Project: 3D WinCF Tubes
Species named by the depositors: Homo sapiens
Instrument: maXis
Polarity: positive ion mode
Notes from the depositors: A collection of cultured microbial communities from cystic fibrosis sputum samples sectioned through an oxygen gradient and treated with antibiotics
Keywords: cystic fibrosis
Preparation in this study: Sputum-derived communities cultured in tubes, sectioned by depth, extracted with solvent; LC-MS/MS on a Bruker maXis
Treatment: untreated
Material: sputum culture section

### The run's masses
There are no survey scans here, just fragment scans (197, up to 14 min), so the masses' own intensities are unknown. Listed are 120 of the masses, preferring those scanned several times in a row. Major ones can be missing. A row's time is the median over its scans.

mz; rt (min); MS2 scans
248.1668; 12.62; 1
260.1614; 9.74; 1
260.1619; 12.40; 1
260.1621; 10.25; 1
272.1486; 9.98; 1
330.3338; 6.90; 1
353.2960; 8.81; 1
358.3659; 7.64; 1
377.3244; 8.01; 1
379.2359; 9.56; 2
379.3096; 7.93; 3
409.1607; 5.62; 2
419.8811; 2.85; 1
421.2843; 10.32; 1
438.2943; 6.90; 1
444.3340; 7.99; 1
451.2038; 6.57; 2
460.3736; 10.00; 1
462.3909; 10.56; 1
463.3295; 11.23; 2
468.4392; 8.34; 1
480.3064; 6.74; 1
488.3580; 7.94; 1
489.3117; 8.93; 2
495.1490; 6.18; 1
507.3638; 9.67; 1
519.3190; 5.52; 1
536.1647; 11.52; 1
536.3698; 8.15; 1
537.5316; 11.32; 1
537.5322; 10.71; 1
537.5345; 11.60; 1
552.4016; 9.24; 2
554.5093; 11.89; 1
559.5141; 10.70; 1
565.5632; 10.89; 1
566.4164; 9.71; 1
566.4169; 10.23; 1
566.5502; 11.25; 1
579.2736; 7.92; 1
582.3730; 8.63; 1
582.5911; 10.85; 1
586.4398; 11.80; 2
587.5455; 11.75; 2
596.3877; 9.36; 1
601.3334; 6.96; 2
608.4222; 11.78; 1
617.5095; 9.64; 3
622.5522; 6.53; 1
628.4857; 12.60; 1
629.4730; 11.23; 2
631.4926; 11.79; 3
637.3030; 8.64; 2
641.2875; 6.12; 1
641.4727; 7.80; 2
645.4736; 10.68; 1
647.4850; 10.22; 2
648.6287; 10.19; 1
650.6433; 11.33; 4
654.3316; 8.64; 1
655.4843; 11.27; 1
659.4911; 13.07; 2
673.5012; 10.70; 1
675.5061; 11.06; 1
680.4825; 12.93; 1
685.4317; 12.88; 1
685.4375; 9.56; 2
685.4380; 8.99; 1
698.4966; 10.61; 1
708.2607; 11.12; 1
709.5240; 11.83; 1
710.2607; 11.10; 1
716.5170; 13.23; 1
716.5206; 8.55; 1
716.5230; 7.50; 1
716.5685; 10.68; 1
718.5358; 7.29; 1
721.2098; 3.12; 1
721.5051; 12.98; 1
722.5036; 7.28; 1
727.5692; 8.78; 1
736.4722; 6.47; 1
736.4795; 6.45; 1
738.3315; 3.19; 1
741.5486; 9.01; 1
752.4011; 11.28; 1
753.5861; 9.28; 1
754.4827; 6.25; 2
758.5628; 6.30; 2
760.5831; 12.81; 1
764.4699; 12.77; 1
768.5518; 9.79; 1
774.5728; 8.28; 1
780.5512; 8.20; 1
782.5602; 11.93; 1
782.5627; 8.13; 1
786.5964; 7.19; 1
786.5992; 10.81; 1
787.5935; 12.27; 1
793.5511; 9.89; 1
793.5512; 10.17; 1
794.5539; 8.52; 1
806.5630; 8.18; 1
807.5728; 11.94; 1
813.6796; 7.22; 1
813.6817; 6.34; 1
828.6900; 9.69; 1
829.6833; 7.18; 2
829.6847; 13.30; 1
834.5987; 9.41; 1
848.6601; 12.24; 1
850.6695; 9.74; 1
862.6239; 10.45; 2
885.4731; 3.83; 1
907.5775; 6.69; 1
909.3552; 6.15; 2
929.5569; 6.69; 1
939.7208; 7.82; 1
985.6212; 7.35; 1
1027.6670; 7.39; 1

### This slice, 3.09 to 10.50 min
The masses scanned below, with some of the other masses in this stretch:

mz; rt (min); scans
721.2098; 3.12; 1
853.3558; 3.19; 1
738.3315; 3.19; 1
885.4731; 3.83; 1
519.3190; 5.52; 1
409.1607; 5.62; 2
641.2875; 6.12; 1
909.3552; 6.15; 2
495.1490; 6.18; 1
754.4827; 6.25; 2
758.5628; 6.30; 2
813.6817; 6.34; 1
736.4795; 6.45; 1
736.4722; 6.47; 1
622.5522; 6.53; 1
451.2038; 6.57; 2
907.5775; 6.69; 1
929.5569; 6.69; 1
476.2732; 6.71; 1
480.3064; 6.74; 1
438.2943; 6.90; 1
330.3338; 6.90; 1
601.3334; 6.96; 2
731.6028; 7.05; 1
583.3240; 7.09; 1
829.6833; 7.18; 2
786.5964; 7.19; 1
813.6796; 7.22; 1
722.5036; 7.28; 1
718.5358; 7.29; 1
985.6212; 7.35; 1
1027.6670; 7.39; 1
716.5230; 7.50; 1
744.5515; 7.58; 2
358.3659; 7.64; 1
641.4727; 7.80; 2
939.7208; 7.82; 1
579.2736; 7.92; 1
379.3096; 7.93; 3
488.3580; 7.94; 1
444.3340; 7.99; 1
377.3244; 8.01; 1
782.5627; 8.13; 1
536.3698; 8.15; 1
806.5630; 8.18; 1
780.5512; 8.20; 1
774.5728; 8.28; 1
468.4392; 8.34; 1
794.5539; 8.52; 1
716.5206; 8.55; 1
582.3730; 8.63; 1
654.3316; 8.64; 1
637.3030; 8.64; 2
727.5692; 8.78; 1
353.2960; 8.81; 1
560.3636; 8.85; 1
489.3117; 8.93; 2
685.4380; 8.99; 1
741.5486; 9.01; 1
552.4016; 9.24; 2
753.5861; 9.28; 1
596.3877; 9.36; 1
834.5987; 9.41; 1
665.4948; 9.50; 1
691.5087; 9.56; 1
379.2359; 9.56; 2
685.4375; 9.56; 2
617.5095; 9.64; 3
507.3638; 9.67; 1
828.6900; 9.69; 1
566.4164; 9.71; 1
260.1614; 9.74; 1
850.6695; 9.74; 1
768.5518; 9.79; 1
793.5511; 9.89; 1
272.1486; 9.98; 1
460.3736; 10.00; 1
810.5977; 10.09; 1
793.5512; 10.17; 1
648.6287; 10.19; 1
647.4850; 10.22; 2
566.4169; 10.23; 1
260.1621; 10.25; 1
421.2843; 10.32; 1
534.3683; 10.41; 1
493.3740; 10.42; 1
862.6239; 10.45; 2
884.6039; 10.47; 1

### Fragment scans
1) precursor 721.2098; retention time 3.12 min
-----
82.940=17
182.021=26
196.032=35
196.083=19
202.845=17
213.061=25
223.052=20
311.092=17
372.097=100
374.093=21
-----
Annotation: Best ion formula, uncertain: C32H38N6NaO8S2+. A better scan would help confirm this.

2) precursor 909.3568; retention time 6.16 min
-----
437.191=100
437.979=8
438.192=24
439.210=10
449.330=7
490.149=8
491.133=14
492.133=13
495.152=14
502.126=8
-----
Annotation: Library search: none. No confident formula.

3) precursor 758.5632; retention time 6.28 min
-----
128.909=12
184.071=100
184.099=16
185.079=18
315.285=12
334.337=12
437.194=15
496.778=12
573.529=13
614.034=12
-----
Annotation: Composition C42H81NO8P+; not identified further. A better scan would help confirm this.

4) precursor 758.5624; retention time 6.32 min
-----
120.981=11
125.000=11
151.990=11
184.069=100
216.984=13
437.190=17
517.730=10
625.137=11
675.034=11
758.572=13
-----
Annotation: Composition C42H81NO8P+; not identified further. A better scan would help confirm this.

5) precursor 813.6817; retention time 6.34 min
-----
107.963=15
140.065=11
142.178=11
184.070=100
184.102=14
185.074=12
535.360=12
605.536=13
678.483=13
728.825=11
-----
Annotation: Best ion formula, uncertain: C47H94N2O6P+.

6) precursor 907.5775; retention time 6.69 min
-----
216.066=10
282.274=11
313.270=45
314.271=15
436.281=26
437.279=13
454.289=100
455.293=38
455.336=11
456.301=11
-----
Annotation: Best ion formula, uncertain: C42H89N2O14P2+.
Annotated peaks:
216.066 C12H10NO3+

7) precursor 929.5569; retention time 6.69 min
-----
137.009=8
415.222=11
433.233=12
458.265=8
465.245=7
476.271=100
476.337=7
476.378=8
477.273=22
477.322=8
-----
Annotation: Best ion formula, uncertain: C42H88N2NaO14P2+. This ion alone may not settle the call.
Annotated peaks:
137.009 C3H5O6+

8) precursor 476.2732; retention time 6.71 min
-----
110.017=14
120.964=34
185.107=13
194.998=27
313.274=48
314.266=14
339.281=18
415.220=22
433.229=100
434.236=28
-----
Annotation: Tentatively the lipid LPE 16:0 (C21H44NO7P, [M+Na]+).
Annotated peaks:
433.229 C19H39NaO7P+ loss of C2H5N
415.220 C19H37NaO6P+ loss of C2H7NO
314.266 C18H36NO3+
313.274 C19H37O3+

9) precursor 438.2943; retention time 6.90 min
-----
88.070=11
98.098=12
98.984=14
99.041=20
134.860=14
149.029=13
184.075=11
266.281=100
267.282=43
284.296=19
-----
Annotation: Composition C21H45NO6P+; not identified further. A better scan would help confirm this.

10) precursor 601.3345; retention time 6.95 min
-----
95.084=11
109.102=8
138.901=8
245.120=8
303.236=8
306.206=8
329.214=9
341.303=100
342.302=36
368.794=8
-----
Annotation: Likely the lipid LPI 18:0 (C27H53O12P, [M+H]+).
Annotated peaks:
341.303 C21H41O3+
109.102 C8H13+

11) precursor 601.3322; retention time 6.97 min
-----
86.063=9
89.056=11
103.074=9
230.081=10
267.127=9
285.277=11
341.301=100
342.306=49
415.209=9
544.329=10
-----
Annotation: Tentatively the lipid LPI 18:0 (C27H53O12P, [M+H]+).
Annotated peaks:
415.209 C17H36O9P+
341.301 C21H41O3+
285.277 C18H37O2+
103.074 C5H11O2+

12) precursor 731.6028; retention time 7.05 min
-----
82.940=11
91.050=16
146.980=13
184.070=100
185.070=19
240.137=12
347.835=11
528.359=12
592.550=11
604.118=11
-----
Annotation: Best ion formula, uncertain: C41H84N2O6P+.

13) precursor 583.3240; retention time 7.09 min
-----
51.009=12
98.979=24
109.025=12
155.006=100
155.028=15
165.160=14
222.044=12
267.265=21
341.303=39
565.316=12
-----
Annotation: Best ion formula, uncertain: C27H52O11P+. This ion alone may not settle the call.

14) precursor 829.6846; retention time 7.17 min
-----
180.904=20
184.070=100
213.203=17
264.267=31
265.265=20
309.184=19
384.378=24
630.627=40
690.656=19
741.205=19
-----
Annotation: Best ion formula, uncertain: C47H94N2O7P+. A better scan would help confirm this.

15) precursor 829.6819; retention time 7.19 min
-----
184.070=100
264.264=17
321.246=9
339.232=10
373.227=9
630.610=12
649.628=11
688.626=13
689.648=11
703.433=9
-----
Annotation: Best ion formula, uncertain: C47H94N2O7P+. A better scan would help confirm this.

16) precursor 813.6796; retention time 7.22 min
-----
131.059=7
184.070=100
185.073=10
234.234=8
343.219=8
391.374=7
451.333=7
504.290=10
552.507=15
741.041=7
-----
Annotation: Best ion formula, uncertain: C47H94N2O6P+.

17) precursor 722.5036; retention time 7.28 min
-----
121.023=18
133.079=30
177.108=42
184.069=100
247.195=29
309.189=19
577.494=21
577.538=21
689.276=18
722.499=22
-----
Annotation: Best ion formula, uncertain: C37H72NO12+. The call may need more than this one scan. Some main peaks are unassigned, so the spectrum may be mixed.

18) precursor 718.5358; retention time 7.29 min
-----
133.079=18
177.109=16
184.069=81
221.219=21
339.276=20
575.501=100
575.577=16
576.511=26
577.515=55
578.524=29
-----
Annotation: Best ion formula, uncertain: C39H77NO8P+.

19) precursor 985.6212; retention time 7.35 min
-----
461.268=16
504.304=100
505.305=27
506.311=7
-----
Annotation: Best ion formula, uncertain: C46H96N2NaO14P2+.

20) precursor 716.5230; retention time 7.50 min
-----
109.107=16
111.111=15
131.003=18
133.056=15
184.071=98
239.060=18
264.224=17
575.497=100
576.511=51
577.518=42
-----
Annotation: Composition C39H75NO8P+; not identified further.

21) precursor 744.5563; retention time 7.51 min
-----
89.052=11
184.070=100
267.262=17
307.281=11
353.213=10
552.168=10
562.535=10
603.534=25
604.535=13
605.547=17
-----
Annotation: Best ion formula, uncertain: C41H79NO8P+.

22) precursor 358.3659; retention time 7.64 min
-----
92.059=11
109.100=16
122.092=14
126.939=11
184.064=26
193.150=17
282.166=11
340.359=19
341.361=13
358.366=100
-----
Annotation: Best ion formula, uncertain: C22H48NO2+. A better scan would help confirm this.

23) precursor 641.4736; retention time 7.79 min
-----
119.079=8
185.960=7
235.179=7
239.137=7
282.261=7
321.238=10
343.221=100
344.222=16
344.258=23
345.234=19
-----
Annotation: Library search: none. Ranked ion formulas (unconfirmed): C35H65N2O8+, score 0.24.

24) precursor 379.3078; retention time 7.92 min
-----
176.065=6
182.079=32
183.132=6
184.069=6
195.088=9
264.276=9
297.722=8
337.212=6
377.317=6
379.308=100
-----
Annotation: Best ion formula, uncertain: C24H40N2Na+. A better scan would help confirm this.

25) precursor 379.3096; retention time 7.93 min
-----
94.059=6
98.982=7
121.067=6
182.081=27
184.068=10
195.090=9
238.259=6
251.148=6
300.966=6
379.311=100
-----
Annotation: Best ion formula, uncertain: C24H40N2Na+. A better scan would help confirm this.

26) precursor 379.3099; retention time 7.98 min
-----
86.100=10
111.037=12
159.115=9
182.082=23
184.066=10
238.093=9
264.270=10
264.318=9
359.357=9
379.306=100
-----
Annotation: Best ion formula, uncertain: C24H40N2Na+. A better scan would help confirm this.

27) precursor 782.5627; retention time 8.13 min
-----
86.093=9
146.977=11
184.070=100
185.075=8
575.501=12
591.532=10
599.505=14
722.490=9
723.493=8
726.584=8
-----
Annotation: Best ion formula, uncertain: C44H81NO8P+.

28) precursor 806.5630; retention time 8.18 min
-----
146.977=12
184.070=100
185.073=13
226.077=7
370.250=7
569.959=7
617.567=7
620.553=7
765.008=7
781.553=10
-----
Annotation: Best ion formula, uncertain: C46H81NO8P+.

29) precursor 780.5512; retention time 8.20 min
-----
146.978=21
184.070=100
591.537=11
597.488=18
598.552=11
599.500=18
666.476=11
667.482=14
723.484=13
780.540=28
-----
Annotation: Best ion formula, uncertain: C44H79NO8P+.

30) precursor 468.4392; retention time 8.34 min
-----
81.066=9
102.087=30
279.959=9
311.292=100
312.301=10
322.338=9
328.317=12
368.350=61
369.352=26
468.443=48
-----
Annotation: Best ion formula, uncertain: C29H58NO3+.
Annotated peaks:
468.443 C29H58NO3+ (precursor)
368.350 C23H46NO2+
328.317 C20H42NO2+
311.292 C20H39O2+
Structure candidates for C29H57NO3 [M+H]+, most likely first:
0.15 CCCCCCCCCCCCCCCCCC(=O)OCCN1C(C)(C)CC(O)CC1(C)C
0.85 something else

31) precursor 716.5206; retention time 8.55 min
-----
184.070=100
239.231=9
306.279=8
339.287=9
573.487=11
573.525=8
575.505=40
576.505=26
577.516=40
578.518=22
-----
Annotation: Composition C39H75NO8P+; not identified further. Class: Glycerophospholipids.
Annotated peaks:
577.516 C37H69O4+
576.505 C33H71NO4P+
575.505 C37H67O4+
573.525 C38H69O3+
573.487 C37H65O4+
339.287 C21H39O3+
306.279 C20H36NO+

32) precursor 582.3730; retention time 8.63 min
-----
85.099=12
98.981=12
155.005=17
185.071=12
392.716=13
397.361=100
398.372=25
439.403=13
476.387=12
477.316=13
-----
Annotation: Tentatively the lipid PS O-22:0 (C28H56NO9P, [M+H]+). A better scan would help confirm this.
Annotated peaks:
477.316 C28H45O6+
476.387 C26H55NO4P+

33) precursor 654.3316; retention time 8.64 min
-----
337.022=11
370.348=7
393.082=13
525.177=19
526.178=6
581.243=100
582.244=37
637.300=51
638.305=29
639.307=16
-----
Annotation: Best ion formula, uncertain: C33H54NO8P2+. The call may need more than this one scan.
Annotated peaks:
637.300 C33H51O8P2+ loss of NH3
581.243 C29H43O8P2+ loss of C4H11N
525.177 C25H35O8P2+
393.082 C15H23O8P2+
370.348 C26H44N+
Structure candidates for C33H50O8P2 [M+NH4]+, most likely first:
0.34 CC(C)(C)c1ccc(OP2(=O)OCC3(CO2)COP(=O)(Oc2ccc(C(C)(C)C)cc2C(C)(C)C)OC3)c(C(C)(C)C)c1
0.66 something else

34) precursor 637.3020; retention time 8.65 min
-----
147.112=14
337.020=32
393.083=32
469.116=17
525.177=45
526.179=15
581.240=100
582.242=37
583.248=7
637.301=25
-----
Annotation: Best ion formula, uncertain: C33H51O8P2+.
Annotated peaks:
637.301 C33H51O8P2+ (precursor)
581.240 C29H43O8P2+ loss of C4H8
525.177 C25H35O8P2+
469.116 C21H27O8P2+
393.083 C15H23O8P2+
Structure candidates for C33H50O8P2 [M+H]+, most likely first:
0.47 CC(C)(C)c1ccc(OP2(=O)OCC3(CO2)COP(=O)(Oc2ccc(C(C)(C)C)cc2C(C)(C)C)OC3)c(C(C)(C)C)c1
0.53 something else

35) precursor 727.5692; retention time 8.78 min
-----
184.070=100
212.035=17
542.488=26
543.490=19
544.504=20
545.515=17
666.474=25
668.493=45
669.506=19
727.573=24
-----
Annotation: Best ion formula, uncertain: C41H80N2O6P+. A better scan would help confirm this.

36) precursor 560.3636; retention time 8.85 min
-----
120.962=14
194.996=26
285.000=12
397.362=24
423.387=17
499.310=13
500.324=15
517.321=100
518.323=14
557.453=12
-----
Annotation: Tentatively the lipid LPE 22:0 (C27H56NO7P, [M+Na]+). A better scan would help confirm this.
Annotated peaks:
517.321 C25H51NaO7P+ loss of C2H5N
499.310 C25H49NaO6P+ loss of C2H7NO

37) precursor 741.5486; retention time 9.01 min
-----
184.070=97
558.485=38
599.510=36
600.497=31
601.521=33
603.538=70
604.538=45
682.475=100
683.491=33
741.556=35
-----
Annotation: Best ion formula, uncertain: C39H79N2NaO7P+. A better scan would help confirm this.
Annotated peaks:
741.556 C39H79N2NaO7P+ (precursor)
683.491 C37H73NaO7P+ loss of C2H6N2
682.475 C36H70NNaO7P+ loss of C3H9N
604.538 C35H75NO4P+

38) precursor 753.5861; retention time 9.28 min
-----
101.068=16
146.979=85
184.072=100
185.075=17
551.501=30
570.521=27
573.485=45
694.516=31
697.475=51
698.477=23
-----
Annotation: Best ion formula, uncertain: C43H82N2O6P+. A better scan would help confirm this.

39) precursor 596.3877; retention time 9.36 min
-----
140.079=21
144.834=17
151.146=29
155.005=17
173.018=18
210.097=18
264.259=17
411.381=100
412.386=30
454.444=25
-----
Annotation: Best ion formula, uncertain: C29H59NO9P+. A better scan would help confirm this.

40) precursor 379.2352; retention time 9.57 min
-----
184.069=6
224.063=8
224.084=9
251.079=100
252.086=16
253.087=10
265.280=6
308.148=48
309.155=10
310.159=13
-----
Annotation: Best ion formula, uncertain: C24H31N2O2+. Class: Anthracenes.
Annotated peaks:
251.079 C15H11N2O2+
Structure candidates for C24H30N2O2 [M+H]+, most likely first:
0.14 1,4-bis(pentylamino)anthracene-9,10-dione, CCCCCNc1ccc(NCCCCC)c2c1C(=O)c1ccccc1C2=O
0.05 CCCCCNc1ccc(NCCC(C)C)c2c1C(=O)c1ccccc1C2=O (in silico)
0.03 CCCCNc1ccc(N(C)CCC(C)C)c2c1C(=O)c1ccccc1C2=O (in silico)
0.78 something else

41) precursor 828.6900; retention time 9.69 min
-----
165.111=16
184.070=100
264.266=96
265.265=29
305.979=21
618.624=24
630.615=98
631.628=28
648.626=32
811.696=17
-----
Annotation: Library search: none. No confident formula. Losses from the precursor: C6H12O6 to 648.626.

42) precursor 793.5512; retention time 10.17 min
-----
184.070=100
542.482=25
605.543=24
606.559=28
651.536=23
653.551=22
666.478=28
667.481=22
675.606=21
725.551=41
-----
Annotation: Best ion formula, uncertain: C44H78N2O8P+. A better scan would help confirm this.

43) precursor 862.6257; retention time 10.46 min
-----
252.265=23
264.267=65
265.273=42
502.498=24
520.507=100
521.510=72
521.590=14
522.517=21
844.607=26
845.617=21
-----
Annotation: Ion C46H88NO13+, likely [M+H]+ of C46H87NO13; structure open. Class: Sphingolipids.
Annotated peaks:
844.607 C46H86NO12+ loss of H2O
520.507 C34H66NO2+
502.498 C34H64NO+
264.267 C18H34N+

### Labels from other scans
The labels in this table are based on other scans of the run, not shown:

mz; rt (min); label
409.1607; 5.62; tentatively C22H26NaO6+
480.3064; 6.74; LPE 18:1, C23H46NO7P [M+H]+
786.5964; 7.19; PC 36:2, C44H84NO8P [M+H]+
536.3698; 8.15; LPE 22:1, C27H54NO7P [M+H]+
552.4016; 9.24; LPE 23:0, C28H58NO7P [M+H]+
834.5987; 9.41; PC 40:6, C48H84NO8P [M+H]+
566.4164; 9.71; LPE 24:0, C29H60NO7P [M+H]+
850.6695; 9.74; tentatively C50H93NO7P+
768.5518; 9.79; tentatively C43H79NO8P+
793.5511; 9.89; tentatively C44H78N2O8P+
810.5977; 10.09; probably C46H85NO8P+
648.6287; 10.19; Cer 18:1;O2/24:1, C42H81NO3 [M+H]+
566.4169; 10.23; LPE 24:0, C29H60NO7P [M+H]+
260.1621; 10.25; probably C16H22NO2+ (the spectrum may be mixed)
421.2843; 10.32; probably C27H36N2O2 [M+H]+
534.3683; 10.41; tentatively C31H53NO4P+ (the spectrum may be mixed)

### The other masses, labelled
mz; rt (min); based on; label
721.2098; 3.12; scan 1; tentatively C32H38N6NaO8S2+
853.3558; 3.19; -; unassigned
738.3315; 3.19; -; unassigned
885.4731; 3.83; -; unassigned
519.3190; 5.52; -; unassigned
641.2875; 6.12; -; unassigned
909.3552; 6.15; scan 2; unassigned
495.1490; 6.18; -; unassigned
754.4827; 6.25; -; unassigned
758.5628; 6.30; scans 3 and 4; probably C42H81NO8P+
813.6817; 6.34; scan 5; tentatively C47H94N2O6P+
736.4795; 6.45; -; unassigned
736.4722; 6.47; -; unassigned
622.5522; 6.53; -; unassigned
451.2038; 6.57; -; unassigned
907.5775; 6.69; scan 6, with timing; probably [2M+H]+ of the molecule that gives 476.2732 (tentatively LPE 16:0)
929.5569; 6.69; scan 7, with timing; probably [2M+Na]+ of the molecule that gives 476.2732 (tentatively LPE 16:0)
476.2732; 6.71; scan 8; tentatively LPE 16:0, C21H44NO7P [M+Na]+
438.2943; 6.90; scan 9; probably C21H45NO6P+
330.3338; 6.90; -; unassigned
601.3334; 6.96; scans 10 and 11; likely LPI 18:0, C27H53O12P [M+H]+
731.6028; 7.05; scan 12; tentatively C41H84N2O6P+
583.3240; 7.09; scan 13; tentatively C27H52O11P+
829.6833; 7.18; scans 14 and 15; tentatively C47H94N2O7P+
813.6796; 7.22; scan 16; tentatively C47H94N2O6P+
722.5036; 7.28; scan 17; tentatively C37H72NO12+ (the spectrum may be mixed)
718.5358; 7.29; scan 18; tentatively C39H77NO8P+
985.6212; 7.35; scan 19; tentatively C46H96N2NaO14P2+
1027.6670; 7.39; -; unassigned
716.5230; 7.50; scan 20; probably C39H75NO8P+
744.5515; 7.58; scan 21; tentatively C41H79NO8P+
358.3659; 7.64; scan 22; tentatively C22H48NO2+
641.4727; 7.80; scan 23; unassigned
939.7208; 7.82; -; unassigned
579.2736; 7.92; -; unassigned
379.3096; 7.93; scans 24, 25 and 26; tentatively C24H40N2Na+
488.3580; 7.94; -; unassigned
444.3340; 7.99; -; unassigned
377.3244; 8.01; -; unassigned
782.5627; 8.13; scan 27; tentatively C44H81NO8P+
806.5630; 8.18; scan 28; tentatively C46H81NO8P+
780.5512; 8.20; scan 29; tentatively C44H79NO8P+
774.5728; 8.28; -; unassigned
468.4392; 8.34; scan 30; tentatively C29H58NO3+
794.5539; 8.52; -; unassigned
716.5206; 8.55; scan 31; C39H75NO8P+
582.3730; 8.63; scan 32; tentatively PS O-22:0, C28H56NO9P [M+H]+
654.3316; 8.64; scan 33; tentatively C33H54NO8P2+
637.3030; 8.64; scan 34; tentatively C33H51O8P2+
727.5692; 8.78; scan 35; tentatively C41H80N2O6P+
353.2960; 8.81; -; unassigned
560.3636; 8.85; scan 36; tentatively LPE 22:0, C27H56NO7P [M+Na]+
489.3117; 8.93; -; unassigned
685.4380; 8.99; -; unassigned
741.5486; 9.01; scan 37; tentatively C39H79N2NaO7P+
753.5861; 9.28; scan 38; tentatively C43H82N2O6P+
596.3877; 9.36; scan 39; tentatively C29H59NO9P+
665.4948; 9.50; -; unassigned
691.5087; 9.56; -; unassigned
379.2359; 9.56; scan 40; tentatively C24H31N2O2+
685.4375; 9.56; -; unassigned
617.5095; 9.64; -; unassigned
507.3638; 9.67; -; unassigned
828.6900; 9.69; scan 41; unassigned
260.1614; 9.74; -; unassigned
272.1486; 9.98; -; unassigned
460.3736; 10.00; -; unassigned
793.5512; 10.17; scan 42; tentatively C44H78N2O8P+
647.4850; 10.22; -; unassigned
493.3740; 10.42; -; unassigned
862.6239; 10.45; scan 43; probably C46H87NO13 [M+H]+
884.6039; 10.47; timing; probably [M+Na]+ of the molecule that gives 862.6239 (C46H87NO13)

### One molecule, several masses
- At 6.71 min, 3 masses probably come from one molecule, tentatively LPE 16:0 (C21H44NO7P): 476.2732 [M+Na]+, 907.5775 [2M+H]+ and 929.5569 [2M+Na]+.
- At 10.45 min, 2 masses probably come from one molecule, C46H87NO13: 862.6239 [M+H]+ and 884.6039 [M+Na]+.